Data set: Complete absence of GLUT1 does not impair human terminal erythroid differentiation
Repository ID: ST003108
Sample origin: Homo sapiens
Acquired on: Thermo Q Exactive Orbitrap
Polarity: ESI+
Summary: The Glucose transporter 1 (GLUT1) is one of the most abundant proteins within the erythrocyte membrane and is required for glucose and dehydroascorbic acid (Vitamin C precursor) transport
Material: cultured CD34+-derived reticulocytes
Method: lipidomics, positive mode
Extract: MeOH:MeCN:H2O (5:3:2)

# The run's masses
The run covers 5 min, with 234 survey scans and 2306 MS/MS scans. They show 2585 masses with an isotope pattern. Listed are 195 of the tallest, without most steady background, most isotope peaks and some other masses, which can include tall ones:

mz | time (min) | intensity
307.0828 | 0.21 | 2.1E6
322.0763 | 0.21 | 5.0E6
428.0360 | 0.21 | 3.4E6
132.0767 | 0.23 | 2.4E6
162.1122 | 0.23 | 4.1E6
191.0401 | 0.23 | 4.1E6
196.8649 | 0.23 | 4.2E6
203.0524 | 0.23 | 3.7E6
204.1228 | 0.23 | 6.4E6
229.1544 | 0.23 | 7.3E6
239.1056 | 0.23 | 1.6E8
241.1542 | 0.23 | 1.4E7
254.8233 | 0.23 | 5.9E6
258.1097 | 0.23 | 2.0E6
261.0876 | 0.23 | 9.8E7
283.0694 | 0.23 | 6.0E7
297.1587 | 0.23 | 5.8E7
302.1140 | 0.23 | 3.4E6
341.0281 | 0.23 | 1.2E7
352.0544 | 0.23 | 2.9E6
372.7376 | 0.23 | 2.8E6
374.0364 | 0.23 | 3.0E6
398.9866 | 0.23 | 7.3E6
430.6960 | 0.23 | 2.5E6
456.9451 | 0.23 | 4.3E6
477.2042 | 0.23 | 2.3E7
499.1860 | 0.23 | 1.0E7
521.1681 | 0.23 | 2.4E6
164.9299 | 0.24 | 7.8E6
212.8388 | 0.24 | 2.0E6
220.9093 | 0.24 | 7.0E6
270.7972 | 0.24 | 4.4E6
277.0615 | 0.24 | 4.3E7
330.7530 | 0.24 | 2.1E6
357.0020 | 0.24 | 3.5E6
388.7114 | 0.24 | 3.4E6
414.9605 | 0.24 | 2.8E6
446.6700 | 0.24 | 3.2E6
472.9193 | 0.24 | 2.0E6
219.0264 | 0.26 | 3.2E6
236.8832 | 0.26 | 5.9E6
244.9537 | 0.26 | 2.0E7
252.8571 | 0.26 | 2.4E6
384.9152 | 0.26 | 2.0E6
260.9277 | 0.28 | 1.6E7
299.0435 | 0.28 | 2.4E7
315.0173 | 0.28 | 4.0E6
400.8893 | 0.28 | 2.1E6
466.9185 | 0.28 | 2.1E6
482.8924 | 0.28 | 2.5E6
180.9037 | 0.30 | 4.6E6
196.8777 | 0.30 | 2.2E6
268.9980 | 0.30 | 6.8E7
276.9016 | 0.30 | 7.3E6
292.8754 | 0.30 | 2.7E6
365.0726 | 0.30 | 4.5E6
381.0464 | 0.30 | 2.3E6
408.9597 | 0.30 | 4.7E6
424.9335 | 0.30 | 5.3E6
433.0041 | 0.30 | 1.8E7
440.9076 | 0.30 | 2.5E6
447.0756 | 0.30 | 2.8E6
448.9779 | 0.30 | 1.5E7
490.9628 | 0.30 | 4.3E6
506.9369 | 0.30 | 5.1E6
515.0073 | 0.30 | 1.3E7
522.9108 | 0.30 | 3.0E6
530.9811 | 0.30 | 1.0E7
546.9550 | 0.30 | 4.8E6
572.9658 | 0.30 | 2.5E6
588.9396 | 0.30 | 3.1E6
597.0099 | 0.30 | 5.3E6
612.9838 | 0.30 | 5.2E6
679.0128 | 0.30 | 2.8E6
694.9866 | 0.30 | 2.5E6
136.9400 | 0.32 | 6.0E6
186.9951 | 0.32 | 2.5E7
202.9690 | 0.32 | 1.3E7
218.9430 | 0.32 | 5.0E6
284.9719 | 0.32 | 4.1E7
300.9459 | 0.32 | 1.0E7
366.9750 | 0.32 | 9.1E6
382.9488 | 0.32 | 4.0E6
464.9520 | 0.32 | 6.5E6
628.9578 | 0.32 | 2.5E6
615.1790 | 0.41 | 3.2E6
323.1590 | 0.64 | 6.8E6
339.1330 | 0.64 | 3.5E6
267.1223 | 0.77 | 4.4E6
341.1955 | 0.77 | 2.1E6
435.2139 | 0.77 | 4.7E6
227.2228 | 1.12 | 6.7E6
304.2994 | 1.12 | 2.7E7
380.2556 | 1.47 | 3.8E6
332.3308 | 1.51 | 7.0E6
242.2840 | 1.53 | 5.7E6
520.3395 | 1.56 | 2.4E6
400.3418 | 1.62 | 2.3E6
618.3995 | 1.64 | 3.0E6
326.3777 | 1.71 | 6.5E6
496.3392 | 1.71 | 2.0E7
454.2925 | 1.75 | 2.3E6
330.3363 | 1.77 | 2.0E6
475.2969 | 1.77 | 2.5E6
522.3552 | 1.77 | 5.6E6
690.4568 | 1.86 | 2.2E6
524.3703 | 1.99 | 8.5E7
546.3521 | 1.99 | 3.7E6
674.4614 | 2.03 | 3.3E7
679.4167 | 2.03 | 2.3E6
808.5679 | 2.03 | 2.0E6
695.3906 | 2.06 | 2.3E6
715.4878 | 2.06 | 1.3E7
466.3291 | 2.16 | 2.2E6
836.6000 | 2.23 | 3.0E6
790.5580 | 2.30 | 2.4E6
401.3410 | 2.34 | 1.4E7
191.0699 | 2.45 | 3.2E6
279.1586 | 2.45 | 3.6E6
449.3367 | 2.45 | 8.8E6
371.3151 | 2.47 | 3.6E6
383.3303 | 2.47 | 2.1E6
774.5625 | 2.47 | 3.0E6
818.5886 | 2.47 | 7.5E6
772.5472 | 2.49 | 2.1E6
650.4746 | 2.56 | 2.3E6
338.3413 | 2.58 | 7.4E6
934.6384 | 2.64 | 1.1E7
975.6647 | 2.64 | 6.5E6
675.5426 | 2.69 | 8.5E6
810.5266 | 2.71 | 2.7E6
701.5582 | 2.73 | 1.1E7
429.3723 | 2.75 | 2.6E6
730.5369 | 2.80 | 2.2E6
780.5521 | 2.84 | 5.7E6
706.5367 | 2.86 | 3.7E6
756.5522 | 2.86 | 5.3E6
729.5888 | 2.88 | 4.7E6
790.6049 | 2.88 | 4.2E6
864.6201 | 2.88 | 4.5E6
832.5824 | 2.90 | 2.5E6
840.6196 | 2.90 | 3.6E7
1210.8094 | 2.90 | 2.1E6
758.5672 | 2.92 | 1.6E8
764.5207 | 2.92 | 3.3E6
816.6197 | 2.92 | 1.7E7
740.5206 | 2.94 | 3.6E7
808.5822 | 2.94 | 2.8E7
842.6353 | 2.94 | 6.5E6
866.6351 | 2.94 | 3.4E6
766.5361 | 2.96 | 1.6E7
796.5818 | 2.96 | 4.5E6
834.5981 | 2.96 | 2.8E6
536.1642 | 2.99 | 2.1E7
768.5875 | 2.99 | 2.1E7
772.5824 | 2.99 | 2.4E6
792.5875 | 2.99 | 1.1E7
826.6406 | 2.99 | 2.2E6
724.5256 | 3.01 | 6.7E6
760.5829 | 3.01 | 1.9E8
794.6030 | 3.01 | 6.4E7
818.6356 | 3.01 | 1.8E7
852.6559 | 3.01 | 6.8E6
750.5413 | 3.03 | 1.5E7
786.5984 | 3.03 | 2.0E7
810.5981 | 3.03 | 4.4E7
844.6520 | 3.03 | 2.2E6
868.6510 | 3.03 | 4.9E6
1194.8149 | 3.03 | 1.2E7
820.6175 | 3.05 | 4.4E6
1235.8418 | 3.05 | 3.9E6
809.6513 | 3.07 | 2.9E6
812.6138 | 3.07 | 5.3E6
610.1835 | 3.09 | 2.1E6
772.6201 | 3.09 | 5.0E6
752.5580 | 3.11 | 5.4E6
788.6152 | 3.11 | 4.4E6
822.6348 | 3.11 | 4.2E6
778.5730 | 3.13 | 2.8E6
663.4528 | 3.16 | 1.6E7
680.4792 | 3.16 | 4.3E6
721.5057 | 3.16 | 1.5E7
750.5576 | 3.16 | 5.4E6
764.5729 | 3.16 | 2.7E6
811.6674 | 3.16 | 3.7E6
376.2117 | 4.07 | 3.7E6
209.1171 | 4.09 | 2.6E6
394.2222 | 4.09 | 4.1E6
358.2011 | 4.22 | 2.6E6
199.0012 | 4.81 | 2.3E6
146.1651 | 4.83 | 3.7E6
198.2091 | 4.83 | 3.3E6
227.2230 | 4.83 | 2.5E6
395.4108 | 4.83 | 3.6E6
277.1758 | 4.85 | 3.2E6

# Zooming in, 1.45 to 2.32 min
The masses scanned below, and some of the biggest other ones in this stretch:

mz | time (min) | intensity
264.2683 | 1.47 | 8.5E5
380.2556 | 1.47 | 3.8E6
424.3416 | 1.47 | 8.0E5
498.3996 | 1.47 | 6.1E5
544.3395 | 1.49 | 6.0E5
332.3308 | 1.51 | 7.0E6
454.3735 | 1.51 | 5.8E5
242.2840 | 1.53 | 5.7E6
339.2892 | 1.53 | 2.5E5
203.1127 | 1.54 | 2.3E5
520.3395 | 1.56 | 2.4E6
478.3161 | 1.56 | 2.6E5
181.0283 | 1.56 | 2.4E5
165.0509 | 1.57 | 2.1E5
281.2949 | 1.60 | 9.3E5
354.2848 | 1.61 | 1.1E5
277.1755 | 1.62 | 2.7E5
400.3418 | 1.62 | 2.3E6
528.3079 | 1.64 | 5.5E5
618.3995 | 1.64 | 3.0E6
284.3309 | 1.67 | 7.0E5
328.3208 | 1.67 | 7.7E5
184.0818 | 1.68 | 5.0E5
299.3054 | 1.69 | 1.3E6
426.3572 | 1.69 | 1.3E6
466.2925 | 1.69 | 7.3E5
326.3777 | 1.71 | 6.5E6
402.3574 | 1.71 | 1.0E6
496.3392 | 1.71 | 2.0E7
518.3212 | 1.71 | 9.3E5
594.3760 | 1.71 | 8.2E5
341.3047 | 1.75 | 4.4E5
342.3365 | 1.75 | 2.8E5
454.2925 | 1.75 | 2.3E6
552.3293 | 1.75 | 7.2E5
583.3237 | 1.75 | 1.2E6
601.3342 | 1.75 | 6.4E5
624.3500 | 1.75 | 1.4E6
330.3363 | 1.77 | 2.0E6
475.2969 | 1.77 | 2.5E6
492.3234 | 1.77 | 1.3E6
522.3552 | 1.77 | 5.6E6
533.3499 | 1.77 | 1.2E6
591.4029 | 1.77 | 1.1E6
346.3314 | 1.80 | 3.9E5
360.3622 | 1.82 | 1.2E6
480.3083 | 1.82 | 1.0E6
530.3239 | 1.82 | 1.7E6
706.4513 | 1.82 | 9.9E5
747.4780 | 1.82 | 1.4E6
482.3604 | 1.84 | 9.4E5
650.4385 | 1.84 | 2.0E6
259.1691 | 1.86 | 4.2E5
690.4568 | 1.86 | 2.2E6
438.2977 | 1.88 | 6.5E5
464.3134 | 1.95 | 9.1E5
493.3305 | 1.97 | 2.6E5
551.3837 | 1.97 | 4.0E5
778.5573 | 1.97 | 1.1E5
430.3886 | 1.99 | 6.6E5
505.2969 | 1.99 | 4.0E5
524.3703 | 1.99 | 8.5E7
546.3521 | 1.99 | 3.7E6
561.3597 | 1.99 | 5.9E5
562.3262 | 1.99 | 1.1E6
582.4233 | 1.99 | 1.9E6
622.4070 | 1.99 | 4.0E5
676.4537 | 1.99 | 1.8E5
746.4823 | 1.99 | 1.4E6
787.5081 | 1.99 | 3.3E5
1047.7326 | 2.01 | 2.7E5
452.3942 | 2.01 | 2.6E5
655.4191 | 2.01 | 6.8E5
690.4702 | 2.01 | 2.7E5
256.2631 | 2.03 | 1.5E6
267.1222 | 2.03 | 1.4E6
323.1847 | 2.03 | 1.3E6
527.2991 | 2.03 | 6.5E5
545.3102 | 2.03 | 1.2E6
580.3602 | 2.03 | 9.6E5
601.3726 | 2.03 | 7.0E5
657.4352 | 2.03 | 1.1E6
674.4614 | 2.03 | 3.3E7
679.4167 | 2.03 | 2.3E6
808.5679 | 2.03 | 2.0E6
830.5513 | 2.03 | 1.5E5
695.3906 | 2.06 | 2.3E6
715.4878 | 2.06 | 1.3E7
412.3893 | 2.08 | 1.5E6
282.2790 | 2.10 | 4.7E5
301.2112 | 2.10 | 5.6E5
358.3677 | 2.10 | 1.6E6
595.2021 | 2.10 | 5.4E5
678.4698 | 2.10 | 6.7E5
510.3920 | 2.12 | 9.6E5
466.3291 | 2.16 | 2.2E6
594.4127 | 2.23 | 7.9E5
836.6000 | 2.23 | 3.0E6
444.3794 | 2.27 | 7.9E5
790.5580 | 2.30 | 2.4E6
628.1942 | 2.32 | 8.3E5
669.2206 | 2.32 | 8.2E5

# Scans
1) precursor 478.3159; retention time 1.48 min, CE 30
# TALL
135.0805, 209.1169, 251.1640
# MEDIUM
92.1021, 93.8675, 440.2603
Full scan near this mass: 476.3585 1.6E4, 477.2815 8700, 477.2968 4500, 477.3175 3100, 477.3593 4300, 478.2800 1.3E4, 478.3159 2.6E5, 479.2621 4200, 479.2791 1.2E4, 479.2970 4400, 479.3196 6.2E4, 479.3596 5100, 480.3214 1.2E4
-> [M+NH4]+ of C27H40O6; best candidate, uncertain: CC(C)OCC(O)COc1ccc(C(C)(C)c2ccc(OCC(O)COC(C)C)cc2)cc1. Confidence 0.60.
Possible structures for C27H40O6 [M+NH4]+ (probability):
- CC(C)OCC(O)COc1ccc(C(C)(C)c2ccc(OCC(O)COC(C)C)cc2)cc1 (0.60)
- something else (0.40)
Peak formulas, by exact mass:
- 135.0805 C9H11O+
- 209.1169 C12H17O3+
- 251.1640 C15H23O3+

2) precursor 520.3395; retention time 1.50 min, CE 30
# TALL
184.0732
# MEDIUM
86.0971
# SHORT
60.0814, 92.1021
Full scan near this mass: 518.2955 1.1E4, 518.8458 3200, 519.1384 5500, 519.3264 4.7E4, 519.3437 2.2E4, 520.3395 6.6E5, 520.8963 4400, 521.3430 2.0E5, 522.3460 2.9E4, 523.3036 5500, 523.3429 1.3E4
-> Probably LPC 18:2, C26H50NO7P, as [M+H]+. Confidence 0.83.
Peak formulas, by exact mass:
- 86.0971 C5H12N+
- 184.0732 C5H15NO4P+

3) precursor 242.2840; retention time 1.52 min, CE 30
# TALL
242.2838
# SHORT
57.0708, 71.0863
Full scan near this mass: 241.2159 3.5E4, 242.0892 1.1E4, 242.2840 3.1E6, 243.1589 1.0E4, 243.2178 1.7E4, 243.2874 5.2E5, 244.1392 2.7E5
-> The ion is C16H36N+. Confidence 1.00.
Peak formulas, by exact mass:
- 57.0708 C4H9+
- 71.0863 C5H11+
- 242.2838 C16H36N+ precursor

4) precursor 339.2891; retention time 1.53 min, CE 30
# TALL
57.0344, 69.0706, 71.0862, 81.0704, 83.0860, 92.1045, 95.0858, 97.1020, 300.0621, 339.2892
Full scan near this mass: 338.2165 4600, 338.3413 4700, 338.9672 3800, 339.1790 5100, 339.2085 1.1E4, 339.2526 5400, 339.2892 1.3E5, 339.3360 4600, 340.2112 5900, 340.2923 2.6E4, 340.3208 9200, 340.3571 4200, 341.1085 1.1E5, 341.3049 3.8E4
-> The ion is C21H39O3+. Confidence 1.00.
Peak formulas, by exact mass:
- 57.0344 C3H5O+
- 69.0706 C5H9+
- 71.0862 C5H11+
- 81.0704 C6H9+
- 83.0860 C6H11+
- 95.0858 C7H11+
- 97.1020 C7H13+
- 339.2892 C21H39O3+ precursor

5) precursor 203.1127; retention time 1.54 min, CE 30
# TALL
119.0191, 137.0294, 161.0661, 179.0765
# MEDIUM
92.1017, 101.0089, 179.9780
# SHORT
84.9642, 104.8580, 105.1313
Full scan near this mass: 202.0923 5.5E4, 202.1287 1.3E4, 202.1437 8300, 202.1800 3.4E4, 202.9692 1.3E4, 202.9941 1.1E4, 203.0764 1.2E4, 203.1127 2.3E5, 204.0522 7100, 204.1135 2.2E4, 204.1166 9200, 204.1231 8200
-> Likely magnesium adduct ion: MgC8H19O4+. Confidence 0.80.

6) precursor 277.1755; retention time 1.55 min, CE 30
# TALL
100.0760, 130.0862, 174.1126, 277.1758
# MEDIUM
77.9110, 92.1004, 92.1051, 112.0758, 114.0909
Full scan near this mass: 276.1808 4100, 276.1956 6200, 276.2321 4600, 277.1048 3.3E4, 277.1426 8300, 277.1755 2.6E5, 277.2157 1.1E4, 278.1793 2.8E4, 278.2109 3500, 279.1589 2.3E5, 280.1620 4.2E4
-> Ion formula probably C12H25N2O5+. Confidence 0.81.
Peak formulas, by exact mass:
- 100.0760 C5H10NO+
- 112.0758 C6H10NO+
- 114.0909 C6H12NO+
- 130.0862 C6H12NO2+
- 174.1126 C8H16NO3+
- 277.1758 C12H25N2O5+ precursor

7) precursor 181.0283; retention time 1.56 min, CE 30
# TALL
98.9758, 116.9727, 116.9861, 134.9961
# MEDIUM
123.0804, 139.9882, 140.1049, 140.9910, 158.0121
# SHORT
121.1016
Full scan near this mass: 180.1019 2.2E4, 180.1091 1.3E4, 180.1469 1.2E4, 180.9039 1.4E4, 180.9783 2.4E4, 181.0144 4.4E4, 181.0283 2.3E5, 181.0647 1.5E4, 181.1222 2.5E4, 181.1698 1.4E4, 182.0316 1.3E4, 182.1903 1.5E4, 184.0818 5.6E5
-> Likely inorganic or metal-containing ion. Confidence 0.80.

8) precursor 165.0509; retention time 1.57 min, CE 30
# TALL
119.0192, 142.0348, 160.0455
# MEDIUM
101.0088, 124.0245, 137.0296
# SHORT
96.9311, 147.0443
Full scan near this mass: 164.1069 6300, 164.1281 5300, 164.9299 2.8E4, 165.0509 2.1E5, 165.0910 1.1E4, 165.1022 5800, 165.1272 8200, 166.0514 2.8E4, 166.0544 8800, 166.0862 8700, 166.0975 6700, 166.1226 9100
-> Likely magnesium adduct ion: MgC6H9N2O2+. Confidence 0.94.

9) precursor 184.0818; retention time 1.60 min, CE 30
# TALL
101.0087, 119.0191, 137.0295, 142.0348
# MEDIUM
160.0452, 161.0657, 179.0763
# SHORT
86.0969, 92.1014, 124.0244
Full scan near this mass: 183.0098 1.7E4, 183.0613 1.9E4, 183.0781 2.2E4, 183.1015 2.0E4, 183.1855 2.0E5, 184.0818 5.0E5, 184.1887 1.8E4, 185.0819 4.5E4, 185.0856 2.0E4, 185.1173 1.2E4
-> Likely magnesium adduct ion: MgC7H14NO3+. Confidence 0.67.

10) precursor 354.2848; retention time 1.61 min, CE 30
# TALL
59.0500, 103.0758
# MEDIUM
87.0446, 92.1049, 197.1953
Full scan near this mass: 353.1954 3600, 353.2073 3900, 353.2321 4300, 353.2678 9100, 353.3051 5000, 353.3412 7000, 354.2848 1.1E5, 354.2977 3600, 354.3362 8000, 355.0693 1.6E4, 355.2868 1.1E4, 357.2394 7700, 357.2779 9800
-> Ion formula probably C17H40NO6+. Confidence 0.54.
Peak formulas, by exact mass:
- 59.0500 C3H7O+
- 87.0446 C4H7O2+
- 103.0758 C5H11O2+

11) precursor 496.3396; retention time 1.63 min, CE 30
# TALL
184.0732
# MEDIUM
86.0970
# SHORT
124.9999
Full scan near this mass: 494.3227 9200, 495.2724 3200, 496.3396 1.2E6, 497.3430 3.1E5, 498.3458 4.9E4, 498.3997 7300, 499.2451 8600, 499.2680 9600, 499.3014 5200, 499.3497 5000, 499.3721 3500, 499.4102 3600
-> The ion is C24H51NO7P+. Confidence 0.99.
Peak formulas, by exact mass:
- 86.0970 C5H12N+
- 184.0732 C5H15NO4P+

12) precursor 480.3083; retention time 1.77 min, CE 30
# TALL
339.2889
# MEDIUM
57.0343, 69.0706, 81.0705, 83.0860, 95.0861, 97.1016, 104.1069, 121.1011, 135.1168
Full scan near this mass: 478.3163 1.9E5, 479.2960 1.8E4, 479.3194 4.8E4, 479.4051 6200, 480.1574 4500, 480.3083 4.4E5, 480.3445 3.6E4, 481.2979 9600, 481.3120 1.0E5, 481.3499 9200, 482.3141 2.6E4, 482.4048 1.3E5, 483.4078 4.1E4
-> Lipid: LPE 18:1 (C23H46NO7P, [M+H]+). The chain is known only by its carbons and double bonds.
Peak formulas, by exact mass:
- 57.0343 C3H5O+
- 69.0706 C5H9+
- 81.0705 C6H9+
- 83.0860 C6H11+
- 95.0861 C7H11+
- 97.1016 C7H13+
- 121.1011 C9H13+
- 135.1168 C10H15+
- 339.2889 C21H39O3+

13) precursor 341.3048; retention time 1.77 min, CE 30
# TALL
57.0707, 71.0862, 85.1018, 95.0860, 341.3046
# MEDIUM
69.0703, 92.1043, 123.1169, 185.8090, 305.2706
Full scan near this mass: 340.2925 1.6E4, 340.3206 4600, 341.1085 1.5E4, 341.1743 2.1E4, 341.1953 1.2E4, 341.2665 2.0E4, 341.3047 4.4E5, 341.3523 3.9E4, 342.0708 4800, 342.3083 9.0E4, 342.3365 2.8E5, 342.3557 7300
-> The ion is C21H41O3+. Confidence 1.00. Likely class: Glycerolipids. May be an in-source fragment.
Peak formulas, by exact mass:
- 57.0707 C4H9+
- 69.0703 C5H9+
- 71.0862 C5H11+
- 85.1018 C6H13+
- 95.0860 C7H11+
- 123.1169 C9H15+
- 341.3046 C21H41O3+ precursor

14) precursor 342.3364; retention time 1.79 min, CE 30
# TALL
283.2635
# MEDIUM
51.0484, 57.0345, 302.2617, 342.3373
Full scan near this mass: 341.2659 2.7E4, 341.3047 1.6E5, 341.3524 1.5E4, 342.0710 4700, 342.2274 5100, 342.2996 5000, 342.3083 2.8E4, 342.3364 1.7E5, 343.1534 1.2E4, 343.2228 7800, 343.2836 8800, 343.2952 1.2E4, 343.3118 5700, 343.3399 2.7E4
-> The ion is C21H44NO2+. Confidence 0.95.
Possible structures for C21H44NO2 [M]+ (probability):
- hexadecanoylcholine, CCCCCCCCCCCCCCCC(=O)OCC[N+](C)(C)C (0.26)
- something else (0.74)
Peak formulas, by exact mass:
- 57.0345 C3H5O+
- 283.2635 C18H35O2+ loss of C3H9N
- 342.3373 C21H44NO2+ precursor

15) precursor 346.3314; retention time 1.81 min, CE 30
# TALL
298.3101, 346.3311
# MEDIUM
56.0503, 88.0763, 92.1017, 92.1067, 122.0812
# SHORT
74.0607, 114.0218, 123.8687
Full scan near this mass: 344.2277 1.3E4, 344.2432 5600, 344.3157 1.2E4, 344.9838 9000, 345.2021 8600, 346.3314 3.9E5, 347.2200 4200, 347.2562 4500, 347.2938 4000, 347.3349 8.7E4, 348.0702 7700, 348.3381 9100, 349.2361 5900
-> The ion is C20H44NO3+. Confidence 0.94.
Possible structures (probability):
- N,N-bis(2-hydroxyethyl)hexadecan-1-amine oxide, CCCCCCCCCCCCCCCC[N+]([O-])(CCO)CCO as [M+H]+ (0.15)
- CCCCCCCCCCCCCCCC[N+](CO)(CO)CCO as [M]+ (in silico) (0.04)
- something else (0.81)
Peak formulas, by exact mass:
- 56.0503 C3H6N+
- 74.0607 C3H8NO+
- 88.0763 C4H10NO+
- 122.0812 C4H12NO3+
- 298.3101 C19H40NO+ loss of CH4O2
- 346.3311 C20H44NO3+ precursor

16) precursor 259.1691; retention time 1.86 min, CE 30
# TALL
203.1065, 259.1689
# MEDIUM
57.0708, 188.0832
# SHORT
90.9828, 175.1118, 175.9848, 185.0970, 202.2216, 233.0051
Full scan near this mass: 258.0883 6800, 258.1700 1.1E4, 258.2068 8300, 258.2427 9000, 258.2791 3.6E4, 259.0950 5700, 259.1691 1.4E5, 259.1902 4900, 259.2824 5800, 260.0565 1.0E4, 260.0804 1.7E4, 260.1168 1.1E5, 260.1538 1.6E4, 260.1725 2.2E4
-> The ion is C17H23O2+. Confidence 0.99.
Peak formulas, by exact mass:
- 57.0708 C4H9+
- 175.1118 C12H15O+ loss of C5H8O
- 185.0970 C13H13O+ loss of C4H10O
- 188.0832 C12H12O2+•
- 203.1065 C13H15O2+ loss of C4H8
- 259.1689 C17H23O2+ precursor

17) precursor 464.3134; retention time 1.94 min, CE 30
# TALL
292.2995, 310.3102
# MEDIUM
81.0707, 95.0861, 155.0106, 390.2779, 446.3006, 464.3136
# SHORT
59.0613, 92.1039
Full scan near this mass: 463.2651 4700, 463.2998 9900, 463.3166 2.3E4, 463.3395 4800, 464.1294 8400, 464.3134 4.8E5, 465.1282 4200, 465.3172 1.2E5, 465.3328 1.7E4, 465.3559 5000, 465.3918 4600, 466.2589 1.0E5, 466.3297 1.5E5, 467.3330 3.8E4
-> Tentative: LPE O-18:2 (C23H46NO6P, [M+H]+).
Peak formulas, by exact mass:
- 81.0707 C6H9+
- 95.0861 C7H11+
- 155.0106 C3H8O5P+
- 292.2995 C20H38N+
- 310.3102 C20H40NO+
- 390.2779 C20H41NO4P+ loss of C3H6O2
- 464.3136 C23H47NO6P+ precursor

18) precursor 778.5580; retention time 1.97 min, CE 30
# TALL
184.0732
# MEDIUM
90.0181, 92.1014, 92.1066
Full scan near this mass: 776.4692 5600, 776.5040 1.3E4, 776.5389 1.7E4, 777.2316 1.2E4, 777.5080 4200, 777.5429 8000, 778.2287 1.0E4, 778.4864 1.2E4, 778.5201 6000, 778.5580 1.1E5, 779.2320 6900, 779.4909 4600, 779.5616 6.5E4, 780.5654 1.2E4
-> Ion formula probably C41H81NO10P+. Confidence 0.62.
Peak formulas, by exact mass:
- 90.0181 C2H4NO3+
- 184.0732 C5H15NO4P+

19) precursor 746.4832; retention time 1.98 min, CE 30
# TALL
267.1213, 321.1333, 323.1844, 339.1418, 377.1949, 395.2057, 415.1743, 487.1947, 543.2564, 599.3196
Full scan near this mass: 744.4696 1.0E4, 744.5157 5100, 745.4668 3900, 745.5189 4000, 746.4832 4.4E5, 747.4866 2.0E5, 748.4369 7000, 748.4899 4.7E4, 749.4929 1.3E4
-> Formula: undetermined. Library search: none.

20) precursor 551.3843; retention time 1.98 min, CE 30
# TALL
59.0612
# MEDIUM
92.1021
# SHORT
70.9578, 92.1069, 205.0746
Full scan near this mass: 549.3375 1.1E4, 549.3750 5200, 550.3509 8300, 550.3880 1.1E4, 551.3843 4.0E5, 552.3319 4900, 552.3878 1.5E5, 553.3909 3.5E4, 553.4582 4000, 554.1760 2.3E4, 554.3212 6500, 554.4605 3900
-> Tentative formulas, best first: C34H51N2O4+, score 0.29. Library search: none.

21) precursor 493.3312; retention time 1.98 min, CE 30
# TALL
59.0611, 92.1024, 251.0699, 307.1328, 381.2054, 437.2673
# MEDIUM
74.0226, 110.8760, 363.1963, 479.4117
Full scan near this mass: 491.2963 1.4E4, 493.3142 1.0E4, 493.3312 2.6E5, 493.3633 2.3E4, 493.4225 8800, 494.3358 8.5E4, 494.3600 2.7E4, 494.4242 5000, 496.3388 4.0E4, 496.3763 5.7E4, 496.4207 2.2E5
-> Formula: undetermined. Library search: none.

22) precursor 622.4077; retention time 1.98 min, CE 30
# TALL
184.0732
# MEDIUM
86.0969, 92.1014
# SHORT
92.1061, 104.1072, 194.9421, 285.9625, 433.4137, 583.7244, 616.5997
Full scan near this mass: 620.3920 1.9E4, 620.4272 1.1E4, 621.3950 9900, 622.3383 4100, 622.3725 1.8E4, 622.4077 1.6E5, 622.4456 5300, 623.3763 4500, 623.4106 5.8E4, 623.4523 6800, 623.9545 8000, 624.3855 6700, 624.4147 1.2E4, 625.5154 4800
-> Probably PC 23:1;O, C31H60NO9P, as [M+H]+. A better scan would help confirm this. Confidence 0.76.
Peak formulas, by exact mass:
- 86.0969 C5H12N+
- 104.1072 C5H14NO+
- 184.0732 C5H15NO4P+

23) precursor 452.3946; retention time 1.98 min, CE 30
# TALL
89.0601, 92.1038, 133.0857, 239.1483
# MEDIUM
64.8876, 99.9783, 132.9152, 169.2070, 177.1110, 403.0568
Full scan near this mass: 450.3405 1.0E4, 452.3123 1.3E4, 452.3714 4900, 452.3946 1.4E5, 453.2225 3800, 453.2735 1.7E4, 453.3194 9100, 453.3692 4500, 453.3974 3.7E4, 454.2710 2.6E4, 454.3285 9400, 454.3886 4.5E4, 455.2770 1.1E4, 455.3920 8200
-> The ion is C24H54NO6+. A better scan would help confirm this.

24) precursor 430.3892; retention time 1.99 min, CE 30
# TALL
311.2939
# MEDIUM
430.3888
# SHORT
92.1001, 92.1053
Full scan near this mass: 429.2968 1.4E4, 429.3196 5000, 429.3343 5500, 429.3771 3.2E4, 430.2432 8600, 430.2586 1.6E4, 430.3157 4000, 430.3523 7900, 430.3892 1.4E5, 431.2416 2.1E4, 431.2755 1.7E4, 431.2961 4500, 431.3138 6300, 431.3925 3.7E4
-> Ion formula probably C25H52NO4+. A better scan would help confirm this.

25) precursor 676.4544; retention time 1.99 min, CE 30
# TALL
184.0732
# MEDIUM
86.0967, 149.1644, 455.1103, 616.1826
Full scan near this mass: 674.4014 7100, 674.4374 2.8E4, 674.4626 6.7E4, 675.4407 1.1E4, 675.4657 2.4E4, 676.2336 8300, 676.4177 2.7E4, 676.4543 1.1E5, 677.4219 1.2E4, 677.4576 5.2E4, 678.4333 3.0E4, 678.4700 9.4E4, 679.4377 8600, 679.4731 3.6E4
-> Ion formula probably C35H67NO9P+. Confidence 0.81.
Peak formulas, by exact mass:
- 86.0967 C5H12N+
- 184.0732 C5H15NO4P+

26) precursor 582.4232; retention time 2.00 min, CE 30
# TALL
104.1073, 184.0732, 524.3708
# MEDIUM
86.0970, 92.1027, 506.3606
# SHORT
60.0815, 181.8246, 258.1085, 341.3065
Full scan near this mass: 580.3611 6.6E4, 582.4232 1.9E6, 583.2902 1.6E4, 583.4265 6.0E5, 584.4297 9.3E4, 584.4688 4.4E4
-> Formula: undetermined. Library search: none.

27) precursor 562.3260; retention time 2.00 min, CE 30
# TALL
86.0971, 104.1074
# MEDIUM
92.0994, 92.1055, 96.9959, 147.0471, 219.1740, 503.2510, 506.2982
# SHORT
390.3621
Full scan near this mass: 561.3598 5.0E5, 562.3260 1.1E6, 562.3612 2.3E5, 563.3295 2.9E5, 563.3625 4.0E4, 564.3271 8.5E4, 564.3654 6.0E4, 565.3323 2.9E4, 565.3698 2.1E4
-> Probably LPC 18:0, C26H54NO7P, as [M+K]+. Confidence 0.71.
Peak formulas, by exact mass:
- 86.0971 C5H12N+
- 104.1074 C5H14NO+

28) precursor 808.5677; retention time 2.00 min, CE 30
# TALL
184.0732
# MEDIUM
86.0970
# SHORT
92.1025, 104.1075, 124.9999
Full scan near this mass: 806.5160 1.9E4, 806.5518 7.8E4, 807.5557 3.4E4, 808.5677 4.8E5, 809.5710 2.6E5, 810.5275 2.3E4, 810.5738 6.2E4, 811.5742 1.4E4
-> C42H83NO11P+; most likely C42H82NO11P as [M+H]+. No structure assigned. Confidence 0.88. Likely class: Glycerophospholipids.
Peak formulas, by exact mass:
- 86.0970 C5H12N+
- 184.0732 C5H15NO4P+

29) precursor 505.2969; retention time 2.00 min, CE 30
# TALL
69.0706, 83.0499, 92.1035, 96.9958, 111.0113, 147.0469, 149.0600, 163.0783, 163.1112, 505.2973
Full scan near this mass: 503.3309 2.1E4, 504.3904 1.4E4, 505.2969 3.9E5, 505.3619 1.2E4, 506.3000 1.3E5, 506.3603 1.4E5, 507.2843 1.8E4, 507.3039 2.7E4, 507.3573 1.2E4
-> Formula: undetermined. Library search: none.

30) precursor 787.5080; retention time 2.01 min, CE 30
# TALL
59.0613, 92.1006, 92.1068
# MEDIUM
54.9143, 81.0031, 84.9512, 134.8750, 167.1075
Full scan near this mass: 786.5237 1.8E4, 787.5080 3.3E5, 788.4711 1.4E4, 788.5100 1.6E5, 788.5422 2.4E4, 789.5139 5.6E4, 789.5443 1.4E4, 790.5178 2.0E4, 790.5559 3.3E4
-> Formula: undetermined. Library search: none.

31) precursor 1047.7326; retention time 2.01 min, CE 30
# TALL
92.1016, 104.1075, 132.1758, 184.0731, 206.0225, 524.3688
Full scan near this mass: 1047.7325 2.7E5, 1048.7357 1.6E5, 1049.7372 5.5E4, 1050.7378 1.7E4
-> The ion is C52H109N2O14P2+. Confidence 0.93.
Peak formulas, by exact mass:
- 104.1075 C5H14NO+
- 184.0731 C5H15NO4P+
- 206.0225 C6H9NO5P+

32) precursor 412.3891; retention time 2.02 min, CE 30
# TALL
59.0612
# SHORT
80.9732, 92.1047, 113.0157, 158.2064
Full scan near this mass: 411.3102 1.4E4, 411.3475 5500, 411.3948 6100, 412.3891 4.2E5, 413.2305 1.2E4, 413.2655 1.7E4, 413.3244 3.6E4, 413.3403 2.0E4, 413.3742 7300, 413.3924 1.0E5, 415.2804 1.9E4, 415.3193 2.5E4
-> Tentative formulas, best first: C24H50N3O2+, score 0.64. Top candidate: [M+H]+ of C24H49N3O2. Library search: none.

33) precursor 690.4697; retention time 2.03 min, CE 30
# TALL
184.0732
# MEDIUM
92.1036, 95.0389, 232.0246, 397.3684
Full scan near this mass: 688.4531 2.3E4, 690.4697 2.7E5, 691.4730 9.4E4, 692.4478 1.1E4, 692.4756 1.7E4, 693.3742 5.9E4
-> C36H69NO9P+; most likely C36H70NO10P as [M+H-H2O]+. No structure assigned. Confidence 0.81.
Peak formulas, by exact mass:
- 184.0732 C5H15NO4P+
- 232.0246 C11H6NO5+
- 397.3684 C25H49O3+

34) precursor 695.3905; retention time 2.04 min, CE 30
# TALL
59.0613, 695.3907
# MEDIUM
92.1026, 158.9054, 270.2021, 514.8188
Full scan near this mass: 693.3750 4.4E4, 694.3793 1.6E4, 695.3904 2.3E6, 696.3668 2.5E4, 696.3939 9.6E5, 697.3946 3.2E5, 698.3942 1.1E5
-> The ion is C39H60KO8+. Another ion of the same compound would help confirm this.

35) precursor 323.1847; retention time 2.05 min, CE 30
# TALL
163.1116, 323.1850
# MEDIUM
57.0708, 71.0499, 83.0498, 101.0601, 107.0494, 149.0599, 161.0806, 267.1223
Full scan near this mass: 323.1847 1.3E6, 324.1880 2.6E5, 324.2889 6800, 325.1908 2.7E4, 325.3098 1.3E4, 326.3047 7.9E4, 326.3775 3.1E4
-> Ion formula probably C18H27O5+. Confidence 0.60.
Peak formulas, by exact mass:
- 57.0708 C4H9+
- 71.0499 C4H7O+
- 83.0498 C5H7O+
- 101.0601 C5H9O2+
- 107.0494 C7H7O+
- 149.0599 C9H9O2+
- 161.0806 C7H13O4+
- 163.1116 C11H15O+
- 323.1850 C18H27O5+ precursor

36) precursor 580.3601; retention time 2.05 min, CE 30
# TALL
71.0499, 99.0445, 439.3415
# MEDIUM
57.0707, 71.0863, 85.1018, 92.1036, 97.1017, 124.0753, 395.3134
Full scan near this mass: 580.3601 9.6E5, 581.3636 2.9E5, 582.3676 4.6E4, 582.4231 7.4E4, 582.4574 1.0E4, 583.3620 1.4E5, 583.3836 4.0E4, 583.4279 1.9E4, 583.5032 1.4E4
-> The ion is C28H55NO9P+. Confidence 1.00.
Peak formulas, by exact mass:
- 57.0707 C4H9+
- 71.0499 C4H7O+
- 71.0863 C5H11+
- 85.1018 C6H13+
- 97.1017 C7H13+
- 99.0445 C5H7O2+
- 124.0753 C7H10NO+
- 439.3415 C26H47O5+

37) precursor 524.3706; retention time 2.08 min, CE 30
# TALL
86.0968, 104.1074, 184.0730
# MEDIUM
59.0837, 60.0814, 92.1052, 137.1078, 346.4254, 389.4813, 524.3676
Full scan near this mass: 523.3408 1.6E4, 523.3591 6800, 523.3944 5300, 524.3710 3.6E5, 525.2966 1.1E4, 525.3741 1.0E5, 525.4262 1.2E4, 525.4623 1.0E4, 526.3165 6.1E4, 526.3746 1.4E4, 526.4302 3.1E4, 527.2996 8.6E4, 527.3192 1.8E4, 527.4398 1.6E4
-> Appears at about the same time as scan 27, and the two masses fit one molecule, C26H54NO7P, as [M+K]+ there and [M+H]+ here. lysophosphatidylcholine; LPC 18:0; C26H54NO7P; [M+H]+.
Peak formulas, by exact mass:
- 60.0814 C3H10N+
- 86.0968 C5H12N+
- 104.1074 C5H14NO+
- 184.0730 C5H15NO4P+
- 524.3676 C26H55NO7P+ precursor

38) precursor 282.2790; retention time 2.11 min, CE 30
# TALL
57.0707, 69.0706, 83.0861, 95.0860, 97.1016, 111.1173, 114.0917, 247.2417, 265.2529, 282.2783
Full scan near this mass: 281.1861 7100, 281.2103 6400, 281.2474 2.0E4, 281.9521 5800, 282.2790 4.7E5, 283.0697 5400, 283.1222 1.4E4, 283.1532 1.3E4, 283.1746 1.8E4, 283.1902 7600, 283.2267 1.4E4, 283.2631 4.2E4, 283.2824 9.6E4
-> C18H35NO, [M+H]+: FA 18:1 amide or an isomer (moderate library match). Double-bond position and branching are not determined.
Peak formulas, by exact mass:
- 57.0707 C4H9+
- 69.0706 C5H9+
- 83.0861 C6H11+
- 95.0860 C7H11+
- 97.1016 C7H13+
- 111.1173 C8H15+
- 114.0917 C6H12NO+
- 265.2529 C18H33O+ loss of NH3
- 282.2783 C18H36NO+ precursor

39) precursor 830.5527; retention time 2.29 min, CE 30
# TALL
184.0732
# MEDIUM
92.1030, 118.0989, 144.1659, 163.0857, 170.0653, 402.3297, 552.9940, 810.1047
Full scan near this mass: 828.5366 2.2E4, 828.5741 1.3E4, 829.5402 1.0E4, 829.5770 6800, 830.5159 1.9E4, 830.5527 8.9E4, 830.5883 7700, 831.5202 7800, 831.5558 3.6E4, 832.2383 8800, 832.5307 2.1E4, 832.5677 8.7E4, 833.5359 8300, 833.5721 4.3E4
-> This mass peaks at the same time as that of scan 28, and the two masses fit one molecule, C42H82NO11P, as [M+H]+ there and [M+Na]+ here. Without that clue: Ion formula probably C44H81NO11P+. Confidence 0.74.
Peak formulas, by exact mass:
- 184.0732 C5H15NO4P+

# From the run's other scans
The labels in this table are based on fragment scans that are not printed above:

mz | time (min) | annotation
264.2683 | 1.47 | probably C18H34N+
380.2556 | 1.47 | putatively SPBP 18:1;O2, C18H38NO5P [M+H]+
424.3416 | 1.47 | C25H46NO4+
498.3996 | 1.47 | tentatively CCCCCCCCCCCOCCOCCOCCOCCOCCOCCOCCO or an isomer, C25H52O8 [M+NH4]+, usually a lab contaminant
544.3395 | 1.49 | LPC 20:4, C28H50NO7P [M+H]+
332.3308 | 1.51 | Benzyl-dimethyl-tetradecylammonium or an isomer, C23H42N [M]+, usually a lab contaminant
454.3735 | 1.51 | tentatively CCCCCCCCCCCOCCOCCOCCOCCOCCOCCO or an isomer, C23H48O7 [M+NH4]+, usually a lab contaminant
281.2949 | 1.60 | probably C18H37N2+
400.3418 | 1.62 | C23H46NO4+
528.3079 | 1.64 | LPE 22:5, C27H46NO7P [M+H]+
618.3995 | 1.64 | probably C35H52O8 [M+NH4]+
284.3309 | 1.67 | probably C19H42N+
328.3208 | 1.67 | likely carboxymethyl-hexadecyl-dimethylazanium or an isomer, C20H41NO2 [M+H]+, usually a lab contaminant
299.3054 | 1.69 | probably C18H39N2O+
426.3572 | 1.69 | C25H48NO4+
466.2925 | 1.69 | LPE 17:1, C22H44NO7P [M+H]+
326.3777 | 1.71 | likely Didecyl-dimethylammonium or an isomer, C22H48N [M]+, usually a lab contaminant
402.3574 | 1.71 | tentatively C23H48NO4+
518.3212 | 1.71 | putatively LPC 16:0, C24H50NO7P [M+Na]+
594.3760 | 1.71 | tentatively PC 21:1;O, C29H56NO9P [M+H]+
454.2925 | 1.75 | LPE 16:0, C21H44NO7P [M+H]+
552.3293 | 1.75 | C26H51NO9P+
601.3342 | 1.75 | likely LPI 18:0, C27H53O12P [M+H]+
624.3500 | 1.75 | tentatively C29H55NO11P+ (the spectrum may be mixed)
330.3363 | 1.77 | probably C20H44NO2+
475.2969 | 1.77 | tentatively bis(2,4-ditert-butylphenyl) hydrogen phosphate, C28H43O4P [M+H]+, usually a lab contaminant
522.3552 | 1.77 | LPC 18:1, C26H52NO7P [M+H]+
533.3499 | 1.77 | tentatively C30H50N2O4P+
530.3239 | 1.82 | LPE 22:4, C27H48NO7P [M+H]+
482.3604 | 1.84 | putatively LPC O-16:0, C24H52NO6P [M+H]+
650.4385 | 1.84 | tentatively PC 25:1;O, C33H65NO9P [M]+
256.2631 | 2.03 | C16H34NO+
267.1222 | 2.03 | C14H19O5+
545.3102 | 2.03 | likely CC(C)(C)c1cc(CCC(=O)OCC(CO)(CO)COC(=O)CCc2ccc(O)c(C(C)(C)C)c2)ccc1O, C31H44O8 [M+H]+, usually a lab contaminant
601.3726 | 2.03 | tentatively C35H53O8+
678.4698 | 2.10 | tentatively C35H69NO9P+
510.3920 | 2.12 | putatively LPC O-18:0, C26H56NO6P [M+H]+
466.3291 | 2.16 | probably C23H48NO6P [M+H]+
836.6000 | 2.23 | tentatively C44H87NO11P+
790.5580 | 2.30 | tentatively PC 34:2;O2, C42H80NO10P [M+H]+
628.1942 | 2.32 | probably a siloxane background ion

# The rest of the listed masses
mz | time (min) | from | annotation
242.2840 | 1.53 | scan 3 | C16H36N+
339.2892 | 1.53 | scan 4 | C21H39O3+
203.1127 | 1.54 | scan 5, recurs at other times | probably a magnesium adduct ion (perhaps background, or a peak's tail)
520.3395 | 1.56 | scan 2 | likely LPC 18:2, C26H50NO7P [M+H]+
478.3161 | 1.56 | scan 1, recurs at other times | tentatively CC(C)OCC(O)COc1ccc(C(C)(C)c2ccc(OCC(O)COC(C)C)cc2)cc1, C27H40O6 [M+NH4]+, usually a lab contaminant (perhaps background, or a peak's tail)
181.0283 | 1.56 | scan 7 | probably an inorganic or metal-containing ion
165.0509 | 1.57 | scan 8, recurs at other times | probably a magnesium adduct ion (perhaps background, or a peak's tail)
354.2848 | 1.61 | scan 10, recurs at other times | tentatively C17H40NO6+ (perhaps background, or a peak's tail)
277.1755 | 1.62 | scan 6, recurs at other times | tentatively C12H25N2O5+ (perhaps background, or a peak's tail)
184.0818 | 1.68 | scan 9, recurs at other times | probably a magnesium adduct ion (perhaps background, or a peak's tail)
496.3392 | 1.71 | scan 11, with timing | probably [M+H]+ of the molecule that gives 518.3212 (putatively LPC 16:0)
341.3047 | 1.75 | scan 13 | C21H41O3+
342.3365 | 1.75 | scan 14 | C21H44NO2+
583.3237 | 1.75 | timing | probably [M+H-H2O]+ of the molecule that gives 601.3342 (likely LPI 18:0)
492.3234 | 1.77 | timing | probably [M+NH4]+ of the molecule that gives 475.2969 (C28H43O4P), usually a lab contaminant
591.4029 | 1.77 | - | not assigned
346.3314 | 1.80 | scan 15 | C20H44NO3+
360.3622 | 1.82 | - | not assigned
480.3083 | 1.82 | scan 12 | LPE 18:1, C23H46NO7P [M+H]+
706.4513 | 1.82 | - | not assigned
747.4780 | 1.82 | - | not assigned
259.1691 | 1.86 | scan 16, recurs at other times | C17H23O2+ (perhaps background, or a peak's tail)
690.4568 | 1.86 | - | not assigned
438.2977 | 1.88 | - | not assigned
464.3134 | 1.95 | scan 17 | tentatively LPE O-18:2 or an isomer, C23H46NO6P [M+H]+
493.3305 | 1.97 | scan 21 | not assigned
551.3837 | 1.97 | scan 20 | not assigned
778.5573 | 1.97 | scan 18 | tentatively C41H81NO10P+
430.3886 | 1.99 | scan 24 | tentatively C25H52NO4+
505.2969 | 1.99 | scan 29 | not assigned
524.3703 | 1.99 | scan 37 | LPC 18:0, C26H54NO7P [M+H]+
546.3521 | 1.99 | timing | probably [M+Na]+ of the molecule that gives 524.3703 (LPC 18:0)
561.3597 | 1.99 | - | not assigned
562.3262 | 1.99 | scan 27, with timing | probably [M+K]+ of the molecule that gives 524.3703 (LPC 18:0)
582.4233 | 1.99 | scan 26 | not assigned
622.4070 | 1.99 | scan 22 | likely PC 23:1;O, C31H60NO9P [M+H]+
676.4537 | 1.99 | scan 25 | tentatively C35H67NO9P+
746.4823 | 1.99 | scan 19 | not assigned
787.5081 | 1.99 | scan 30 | not assigned
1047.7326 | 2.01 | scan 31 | C52H109N2O14P2+
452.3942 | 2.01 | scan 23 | probably C24H54NO6+, in a PEG-type series, so probably a contaminant
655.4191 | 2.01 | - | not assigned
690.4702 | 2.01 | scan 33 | probably C36H70NO10P [M+H-H2O]+
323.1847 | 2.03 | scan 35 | tentatively C18H27O5+
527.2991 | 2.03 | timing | probably [M+H-H2O]+ of the molecule that gives 545.3102 (C31H44O8), usually a lab contaminant
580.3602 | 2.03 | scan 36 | C28H55NO9P+
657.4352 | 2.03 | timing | probably [M+H]+ of the molecule that gives 695.3906 (C39H60O8)
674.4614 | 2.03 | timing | probably [M+NH4]+ of the molecule that gives 695.3906 (C39H60O8)
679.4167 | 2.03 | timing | probably [M+Na]+ of the molecule that gives 695.3906 (C39H60O8)
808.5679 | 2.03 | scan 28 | probably C42H82NO11P [M+H]+
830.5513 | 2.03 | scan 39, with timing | tentatively C44H81NO11P+, though it may just be [M+Na]+ of the molecule that gives 808.5679 (C42H82NO11P)
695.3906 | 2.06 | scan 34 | probably C39H60KO8+, which with 657.4352, 679.4167 and 674.4614 fits [M+K]+ of C39H60O8
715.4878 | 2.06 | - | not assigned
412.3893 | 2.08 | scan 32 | not assigned
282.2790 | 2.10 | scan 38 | tentatively FA 18:1 amide or an isomer, C18H35NO [M+H]+, usually a lab contaminant
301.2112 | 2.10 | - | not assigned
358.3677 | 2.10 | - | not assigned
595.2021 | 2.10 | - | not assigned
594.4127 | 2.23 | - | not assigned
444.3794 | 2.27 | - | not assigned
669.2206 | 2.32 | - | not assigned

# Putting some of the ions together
- At 1.71 min, 2 masses probably come from one molecule, putatively LPC 16:0 (C24H50NO7P): 518.3212 [M+Na]+ and 496.3392 [M+H]+.
- At 1.75 min, 2 masses probably come from one molecule, likely LPI 18:0 (C27H53O12P): 601.3342 [M+H]+ and 583.3237 [M+H-H2O]+.
- At 1.77 min, 2 masses probably come from one molecule, tentatively bis(2,4-ditert-butylphenyl) hydrogen phosphate (C28H43O4P), usually a lab contaminant: 475.2969 [M+H]+ and 492.3234 [M+NH4]+.
- At 1.99 min, 3 masses probably come from one molecule, LPC 18:0 (C26H54NO7P): 524.3703 [M+H]+, 546.3521 [M+Na]+ and 562.3262 [M+K]+.
- At 2.03 min, 2 masses probably come from one molecule, likely CC(C)(C)c1cc(CCC(=O)OCC(CO)(CO)COC(=O)CCc2ccc(O)c(C(C)(C)C)c2)ccc1O (C31H44O8), usually a lab contaminant: 545.3102 [M+H]+ and 527.2991 [M+H-H2O]+.
- At 2.06 min, 4 masses probably come from one molecule, C39H60O8: 695.3906 [M+K]+, 657.4352 [M+H]+, 679.4167 [M+Na]+ and 674.4614 [M+NH4]+.